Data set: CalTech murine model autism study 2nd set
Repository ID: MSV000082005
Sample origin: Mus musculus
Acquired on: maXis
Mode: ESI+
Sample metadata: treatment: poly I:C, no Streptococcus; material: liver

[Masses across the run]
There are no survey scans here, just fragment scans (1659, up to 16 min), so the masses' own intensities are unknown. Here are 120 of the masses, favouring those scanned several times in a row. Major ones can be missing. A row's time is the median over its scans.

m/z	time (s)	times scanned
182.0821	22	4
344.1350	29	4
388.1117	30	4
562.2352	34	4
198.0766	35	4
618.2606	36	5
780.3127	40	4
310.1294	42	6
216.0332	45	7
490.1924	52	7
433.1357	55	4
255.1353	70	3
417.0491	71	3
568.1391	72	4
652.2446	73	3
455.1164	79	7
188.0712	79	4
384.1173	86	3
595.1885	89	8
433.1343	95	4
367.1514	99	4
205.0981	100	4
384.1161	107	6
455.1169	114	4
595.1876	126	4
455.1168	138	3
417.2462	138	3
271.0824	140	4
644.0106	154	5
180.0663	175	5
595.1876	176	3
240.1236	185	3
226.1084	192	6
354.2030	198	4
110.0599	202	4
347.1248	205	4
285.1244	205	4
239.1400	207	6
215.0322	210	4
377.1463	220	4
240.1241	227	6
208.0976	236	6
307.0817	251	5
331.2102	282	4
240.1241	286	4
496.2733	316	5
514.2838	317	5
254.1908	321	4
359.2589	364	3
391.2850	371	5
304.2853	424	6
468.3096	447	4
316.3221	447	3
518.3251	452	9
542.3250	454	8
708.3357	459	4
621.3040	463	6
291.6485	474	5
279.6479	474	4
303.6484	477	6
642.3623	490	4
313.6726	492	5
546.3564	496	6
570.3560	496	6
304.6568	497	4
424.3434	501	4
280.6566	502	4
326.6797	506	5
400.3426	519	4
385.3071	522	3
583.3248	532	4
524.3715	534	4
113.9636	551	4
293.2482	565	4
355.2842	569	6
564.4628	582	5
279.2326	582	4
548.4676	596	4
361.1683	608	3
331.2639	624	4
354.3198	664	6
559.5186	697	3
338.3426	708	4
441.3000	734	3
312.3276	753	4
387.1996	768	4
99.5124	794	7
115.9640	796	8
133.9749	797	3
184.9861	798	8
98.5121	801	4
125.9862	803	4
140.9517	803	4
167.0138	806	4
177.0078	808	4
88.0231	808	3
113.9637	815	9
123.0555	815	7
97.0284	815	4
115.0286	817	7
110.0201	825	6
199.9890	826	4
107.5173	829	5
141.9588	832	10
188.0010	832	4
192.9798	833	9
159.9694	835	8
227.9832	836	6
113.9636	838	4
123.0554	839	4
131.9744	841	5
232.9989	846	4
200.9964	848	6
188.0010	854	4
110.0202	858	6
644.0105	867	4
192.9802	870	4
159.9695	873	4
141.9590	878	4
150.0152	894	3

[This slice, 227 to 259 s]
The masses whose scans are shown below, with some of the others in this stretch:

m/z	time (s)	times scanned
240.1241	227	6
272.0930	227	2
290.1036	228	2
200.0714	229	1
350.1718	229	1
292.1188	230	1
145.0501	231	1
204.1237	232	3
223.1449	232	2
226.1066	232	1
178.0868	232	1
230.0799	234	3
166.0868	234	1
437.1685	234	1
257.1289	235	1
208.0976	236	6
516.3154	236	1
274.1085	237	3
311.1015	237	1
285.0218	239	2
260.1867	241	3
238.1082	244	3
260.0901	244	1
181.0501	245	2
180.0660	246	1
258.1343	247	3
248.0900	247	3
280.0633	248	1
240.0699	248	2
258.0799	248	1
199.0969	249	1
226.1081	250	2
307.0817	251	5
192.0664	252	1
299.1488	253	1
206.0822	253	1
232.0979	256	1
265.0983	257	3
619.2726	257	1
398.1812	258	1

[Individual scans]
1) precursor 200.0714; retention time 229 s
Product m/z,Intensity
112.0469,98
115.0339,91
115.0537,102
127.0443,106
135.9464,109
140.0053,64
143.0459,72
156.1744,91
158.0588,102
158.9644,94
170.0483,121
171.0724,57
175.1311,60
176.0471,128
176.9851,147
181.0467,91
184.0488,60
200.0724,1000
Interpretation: Ion formula probably C12H10NO2+. This ion alone may not settle the call.

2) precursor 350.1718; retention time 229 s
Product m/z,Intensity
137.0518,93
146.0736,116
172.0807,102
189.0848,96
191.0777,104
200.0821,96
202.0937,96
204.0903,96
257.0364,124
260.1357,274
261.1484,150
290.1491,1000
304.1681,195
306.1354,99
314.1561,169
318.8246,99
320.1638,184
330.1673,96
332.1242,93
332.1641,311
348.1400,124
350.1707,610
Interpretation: Ion formula probably C17H24N3O5+. Confidence 0.57.
Fragment ions: 200.0821 C11H10N3O+ | 261.1484 C16H21O3+ (CH3N3O2 lost) | 290.1491 C15H20N3O3+ (C2H4O2 lost) | 304.1681 C16H22N3O3+ (CH2O2 lost) | 306.1354 C16H20NO5+ (CH4N2 lost) | 320.1638 C16H22N3O4+ (CH2O lost) | 350.1707 C17H24N3O5+ (precursor)

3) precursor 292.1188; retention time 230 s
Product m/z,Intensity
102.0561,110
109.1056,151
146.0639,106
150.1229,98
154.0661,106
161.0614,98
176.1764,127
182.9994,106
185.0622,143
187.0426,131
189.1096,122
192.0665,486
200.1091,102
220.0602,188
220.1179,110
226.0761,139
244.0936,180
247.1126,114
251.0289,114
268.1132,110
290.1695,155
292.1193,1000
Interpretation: Ion formula probably C15H18NO5+.

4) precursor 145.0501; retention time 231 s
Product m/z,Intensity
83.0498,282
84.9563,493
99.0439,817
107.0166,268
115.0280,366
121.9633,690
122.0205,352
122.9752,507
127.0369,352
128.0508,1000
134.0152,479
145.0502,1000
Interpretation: Ion formula probably C6H9O4+. Much of the strong signal is not assigned to this ion.

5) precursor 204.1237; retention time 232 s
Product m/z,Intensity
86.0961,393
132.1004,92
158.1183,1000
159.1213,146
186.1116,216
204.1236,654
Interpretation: The ion is C9H18NO4+. Confidence 0.92. Class: Carboxylic acids and derivatives.
Fragment ions: 86.0961 C5H12N+ | 158.1183 C8H16NO2+ (CH2O2 lost) | 186.1116 C9H16NO3+ (H2O lost) | 204.1236 C9H18NO4+ (precursor)

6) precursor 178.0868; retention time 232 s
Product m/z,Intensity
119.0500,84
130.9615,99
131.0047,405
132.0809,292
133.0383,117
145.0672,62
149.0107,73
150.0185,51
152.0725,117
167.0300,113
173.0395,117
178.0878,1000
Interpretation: Likely formula C10H11NO2 ([M+H]+, ion C10H12NO2+).

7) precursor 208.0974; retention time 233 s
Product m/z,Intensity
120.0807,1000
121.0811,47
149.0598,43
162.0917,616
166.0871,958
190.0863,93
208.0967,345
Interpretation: C11H13NO3, seen as [M+H]+. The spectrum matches N-acetylphenylalanine, CC(=O)NC(Cc1ccccc1)C(=O)O (MSI level 2). Belongs to Organic acids and derivatives / Carboxylic acids and derivatives.
Fragment ions: 120.0807 C8H10N+ phenylalanine immonium | 149.0598 C9H9O2+ (C2H5NO lost) | 162.0917 C10H12NO+ (CH2O2 lost) | 166.0871 C9H12NO2+ (C2H2O lost) | 190.0863 C11H12NO2+ (H2O lost) | 208.0967 C11H14NO3+ (precursor)

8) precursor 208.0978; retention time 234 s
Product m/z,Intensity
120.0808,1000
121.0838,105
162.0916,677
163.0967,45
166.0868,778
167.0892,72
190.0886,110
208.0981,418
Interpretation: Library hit: N-acetylphenylalanine; C11H13NO3; [M+H]+; CC(=O)NC(Cc1ccccc1)C(=O)O. Class: Organic acids and derivatives > Carboxylic acids and derivatives.
Fragment ions: 120.0808 C8H10N+ phenylalanine immonium | 162.0916 C10H12NO+ (CH2O2 lost) | 166.0868 C9H12NO2+ (C2H2O lost) | 208.0981 C11H14NO3+ (precursor)

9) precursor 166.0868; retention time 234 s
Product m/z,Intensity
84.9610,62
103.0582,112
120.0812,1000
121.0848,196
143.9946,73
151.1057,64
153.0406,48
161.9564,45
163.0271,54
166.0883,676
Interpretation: Ranked ion formulas (unconfirmed): C9H12NO2+, score 0.56. If right, neutral C9H11NO2, [M+H]+. Mass differences fit CH2O2 to 120.0812. Low-mass fragments fit 120.0812 C8H10N+. Often a marker: 120.0812 (phenylalanine immonium); isomers are possible.

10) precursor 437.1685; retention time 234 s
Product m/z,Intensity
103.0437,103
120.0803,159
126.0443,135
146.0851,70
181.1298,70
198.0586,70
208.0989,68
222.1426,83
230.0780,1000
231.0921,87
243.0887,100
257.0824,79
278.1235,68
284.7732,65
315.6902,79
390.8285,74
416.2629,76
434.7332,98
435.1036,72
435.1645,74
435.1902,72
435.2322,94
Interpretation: Elutes with scan 7, and together they fit one molecule, C11H13NO3, as [M+H]+ there and [2M+Na]+ here. [2M+Na]+ of C11H13NO3, probably N-acetylphenylalanine, CC(=O)NC(Cc1ccccc1)C(=O)O. Confidence 0.86. Class: Carboxylic acids and derivatives. This ion alone may not settle the call.
Fragment ions: 120.0803 C8H10N+ phenylalanine immonium | 208.0989 C11H14NO3+ | 230.0780 C11H13NNaO3+ | 231.0921 C16H11N2+ | 257.0824 C15H13O4+

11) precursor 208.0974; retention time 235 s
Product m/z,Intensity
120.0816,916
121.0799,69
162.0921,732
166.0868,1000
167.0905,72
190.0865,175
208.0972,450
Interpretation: [M+H]+ of N-acetylphenylalanine (C11H13NO3); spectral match. CC(=O)NC(Cc1ccccc1)C(=O)O. Class: Organic acids and derivatives / Carboxylic acids and derivatives.
Fragment ions: 120.0816 C8H10N+ phenylalanine immonium | 162.0921 C10H12NO+ (CH2O2 lost) | 166.0868 C9H12NO2+ (C2H2O lost) | 190.0865 C11H12NO2+ (H2O lost) | 208.0972 C11H14NO3+ (precursor)

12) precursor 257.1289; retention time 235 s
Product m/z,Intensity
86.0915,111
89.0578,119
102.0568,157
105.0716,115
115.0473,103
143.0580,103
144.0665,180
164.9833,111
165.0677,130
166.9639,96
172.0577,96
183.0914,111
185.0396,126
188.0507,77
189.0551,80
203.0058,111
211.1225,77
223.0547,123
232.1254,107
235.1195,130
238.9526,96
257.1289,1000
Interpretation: Ion formula probably C15H17N2O2+. Much of the strong signal is not assigned to this ion.

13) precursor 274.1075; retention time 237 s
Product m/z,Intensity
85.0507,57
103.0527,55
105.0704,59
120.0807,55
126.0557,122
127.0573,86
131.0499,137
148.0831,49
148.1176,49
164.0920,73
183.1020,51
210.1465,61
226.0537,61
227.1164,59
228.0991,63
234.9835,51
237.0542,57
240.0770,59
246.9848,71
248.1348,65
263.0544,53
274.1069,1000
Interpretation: Likely formula C15H15NO4 ([M+H]+, ion C15H16NO4+).

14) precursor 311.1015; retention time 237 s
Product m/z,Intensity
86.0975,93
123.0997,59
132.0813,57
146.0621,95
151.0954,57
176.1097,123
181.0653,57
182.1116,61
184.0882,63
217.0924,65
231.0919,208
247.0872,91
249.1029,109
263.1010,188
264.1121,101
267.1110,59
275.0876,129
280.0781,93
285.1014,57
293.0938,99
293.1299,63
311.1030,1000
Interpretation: Mass differences fit CO2 to 267.1110, CH2O2 + H2O to 247.0872. Low-mass fragments fit 132.0813 C9H10N+, 86.0975 C5H12N+. Often a marker: 86.0975 (leucine or isoleucine immonium); isomers are possible.

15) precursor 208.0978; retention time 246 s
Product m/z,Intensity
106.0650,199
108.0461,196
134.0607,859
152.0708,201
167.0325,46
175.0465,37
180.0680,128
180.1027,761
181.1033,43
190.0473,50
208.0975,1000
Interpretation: The ion is C11H14NO3+. Confidence 1.00.
Fragment ions: 106.0650 C7H8N+ | 134.0607 C8H8NO+ (C3H6O2 lost) | 152.0708 C8H10NO2+ (C3H4O lost) | 180.1027 C10H14NO2+ (CO lost) | 208.0975 C11H14NO3+ (precursor)

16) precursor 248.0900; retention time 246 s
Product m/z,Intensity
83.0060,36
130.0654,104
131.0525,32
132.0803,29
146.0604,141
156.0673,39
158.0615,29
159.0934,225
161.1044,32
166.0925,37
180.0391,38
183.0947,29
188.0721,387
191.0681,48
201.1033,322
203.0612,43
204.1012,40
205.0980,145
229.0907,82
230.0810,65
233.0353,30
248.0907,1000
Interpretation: Ion formula probably C11H15NNaO4+.

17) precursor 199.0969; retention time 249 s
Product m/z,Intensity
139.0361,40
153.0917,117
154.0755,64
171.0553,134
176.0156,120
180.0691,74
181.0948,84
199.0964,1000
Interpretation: Ion formula probably C10H15O4+. A better scan would help confirm this.

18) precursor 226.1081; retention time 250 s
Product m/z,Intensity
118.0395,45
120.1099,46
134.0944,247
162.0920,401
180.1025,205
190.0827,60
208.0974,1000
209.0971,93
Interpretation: Likely formula C11H15NO4 ([M+H]+, ion C11H16NO4+). Confidence 0.94.
Fragment ions: 162.0920 C10H12NO+ (CH2O2 + H2O lost) | 180.1025 C10H14NO2+ (CH2O2 lost) | 208.0974 C11H14NO3+ (H2O lost)

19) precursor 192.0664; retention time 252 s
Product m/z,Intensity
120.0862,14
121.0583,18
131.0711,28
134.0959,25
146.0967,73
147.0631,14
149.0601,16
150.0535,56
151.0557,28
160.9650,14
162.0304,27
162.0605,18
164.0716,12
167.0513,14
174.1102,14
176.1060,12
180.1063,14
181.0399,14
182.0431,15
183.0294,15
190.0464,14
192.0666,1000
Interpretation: Ion formula probably C10H10NO3+. A better scan would help confirm this.

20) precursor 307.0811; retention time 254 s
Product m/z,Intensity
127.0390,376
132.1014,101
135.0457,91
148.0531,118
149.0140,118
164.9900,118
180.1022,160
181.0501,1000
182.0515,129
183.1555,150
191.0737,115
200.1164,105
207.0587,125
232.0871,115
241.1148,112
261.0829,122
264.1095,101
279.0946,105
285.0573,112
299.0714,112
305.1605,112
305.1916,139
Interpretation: Ion formula probably C15H15O7+. A better scan would help confirm this. Much of the strong signal is not assigned to this ion.

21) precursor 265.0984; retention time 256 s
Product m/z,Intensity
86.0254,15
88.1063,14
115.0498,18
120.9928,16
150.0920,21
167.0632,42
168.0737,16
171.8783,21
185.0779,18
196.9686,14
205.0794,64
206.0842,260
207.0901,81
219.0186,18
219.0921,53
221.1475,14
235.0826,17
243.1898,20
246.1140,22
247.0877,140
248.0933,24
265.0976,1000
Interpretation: Likely formula C16H12N2O2 ([M+H]+, ion C16H13N2O2+). A better scan would help confirm this. Confidence 0.88.
Candidates for C16H12N2O2 [M+H]+, with the chance of each: Perlolyrine, OCc1ccc(-c2nccc3c2[nH]c2ccccc23)o1 0.15 | 2-(1,3-benzodioxol-5-yl)quinolin-6-amine, Nc1ccc2nc(-c3ccc4c(c3)OCO4)ccc2c1 0.06 | other 0.79
Fragment ions: 115.0498 C4H7N2O2+ | 219.0921 C15H11N2+ (CH2O2 lost) | 247.0877 C16H11N2O+ (H2O lost) | 265.0976 C16H13N2O2+ (precursor)

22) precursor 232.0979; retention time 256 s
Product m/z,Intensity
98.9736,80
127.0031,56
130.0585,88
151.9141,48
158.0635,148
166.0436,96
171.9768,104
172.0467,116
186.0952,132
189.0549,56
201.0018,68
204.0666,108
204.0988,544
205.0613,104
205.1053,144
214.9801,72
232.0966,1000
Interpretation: Ion formula probably C13H14NO3+. A better scan would help confirm this.

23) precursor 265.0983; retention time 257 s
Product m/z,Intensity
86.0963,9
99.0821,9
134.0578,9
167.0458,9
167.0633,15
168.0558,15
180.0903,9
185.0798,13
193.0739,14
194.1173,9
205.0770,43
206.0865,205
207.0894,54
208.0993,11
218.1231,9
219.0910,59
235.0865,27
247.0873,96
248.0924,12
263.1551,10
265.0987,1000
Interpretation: The ion is C16H13N2O2+. A better scan would help confirm this.

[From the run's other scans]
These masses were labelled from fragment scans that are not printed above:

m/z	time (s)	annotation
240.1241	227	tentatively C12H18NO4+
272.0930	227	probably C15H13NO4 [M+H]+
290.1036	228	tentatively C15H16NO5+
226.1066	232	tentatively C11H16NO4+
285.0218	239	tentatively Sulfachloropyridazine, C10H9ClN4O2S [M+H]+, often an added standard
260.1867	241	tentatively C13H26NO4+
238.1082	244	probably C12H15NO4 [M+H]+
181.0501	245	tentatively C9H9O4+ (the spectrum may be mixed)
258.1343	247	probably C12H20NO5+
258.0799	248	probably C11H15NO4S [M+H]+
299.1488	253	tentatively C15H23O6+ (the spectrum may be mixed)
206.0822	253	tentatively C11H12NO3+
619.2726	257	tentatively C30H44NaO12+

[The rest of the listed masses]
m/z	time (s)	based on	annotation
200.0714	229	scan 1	tentatively C12H10NO2+
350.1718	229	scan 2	tentatively C17H24N3O5+
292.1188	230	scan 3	tentatively C15H18NO5+
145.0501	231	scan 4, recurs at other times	tentatively C6H9O4+ (the spectrum may be mixed) (perhaps background, or a peak's tail)
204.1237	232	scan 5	C9H18NO4+
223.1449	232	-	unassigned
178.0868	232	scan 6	probably C10H11NO2 [M+H]+
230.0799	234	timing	probably [M+Na]+ of the molecule that gives 208.0976 (putatively N-acetylphenylalanine)
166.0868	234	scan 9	unassigned
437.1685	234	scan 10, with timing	probably [2M+Na]+ of the molecule that gives 208.0976 (putatively N-acetylphenylalanine)
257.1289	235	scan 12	tentatively C15H17N2O2+ (the spectrum may be mixed)
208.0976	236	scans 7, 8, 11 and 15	putatively N-acetylphenylalanine, C11H13NO3 [M+H]+
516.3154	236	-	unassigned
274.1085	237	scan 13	probably C15H15NO4 [M+H]+
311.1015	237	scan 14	unassigned
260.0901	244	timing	probably [M+Na]+ of the molecule that gives 238.1082 (C12H15NO4)
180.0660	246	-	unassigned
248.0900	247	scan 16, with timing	probably [M+Na]+ of the molecule that gives 226.1081 (C11H15NO4)
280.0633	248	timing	probably [M+Na]+ of the molecule that gives 258.0799 (C11H15NO4S)
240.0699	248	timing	probably [M+H-H2O]+ of the molecule that gives 258.0799 (C11H15NO4S)
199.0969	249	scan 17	tentatively C10H15O4+
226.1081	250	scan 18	probably C11H15NO4 [M+H]+
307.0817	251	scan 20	tentatively C15H15O7+ (the spectrum may be mixed)
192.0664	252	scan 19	tentatively C10H10NO3+
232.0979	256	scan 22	tentatively C13H14NO3+
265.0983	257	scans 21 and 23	probably C16H12N2O2 [M+H]+
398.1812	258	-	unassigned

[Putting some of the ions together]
- At 236 s, 3 masses probably come from one molecule, putatively N-acetylphenylalanine (C11H13NO3): 208.0976 [M+H]+, 230.0799 [M+Na]+ and 437.1685 [2M+Na]+.
- At 244 s, 2 masses probably come from one molecule, C12H15NO4: 238.1082 [M+H]+ and 260.0901 [M+Na]+.
- At 248 s, 3 masses probably come from one molecule, C11H15NO4S: 258.0799 [M+H]+, 280.0633 [M+Na]+ and 240.0699 [M+H-H2O]+.
- At 250 s, 2 masses probably come from one molecule, C11H15NO4: 226.1081 [M+H]+ and 248.0900 [M+Na]+.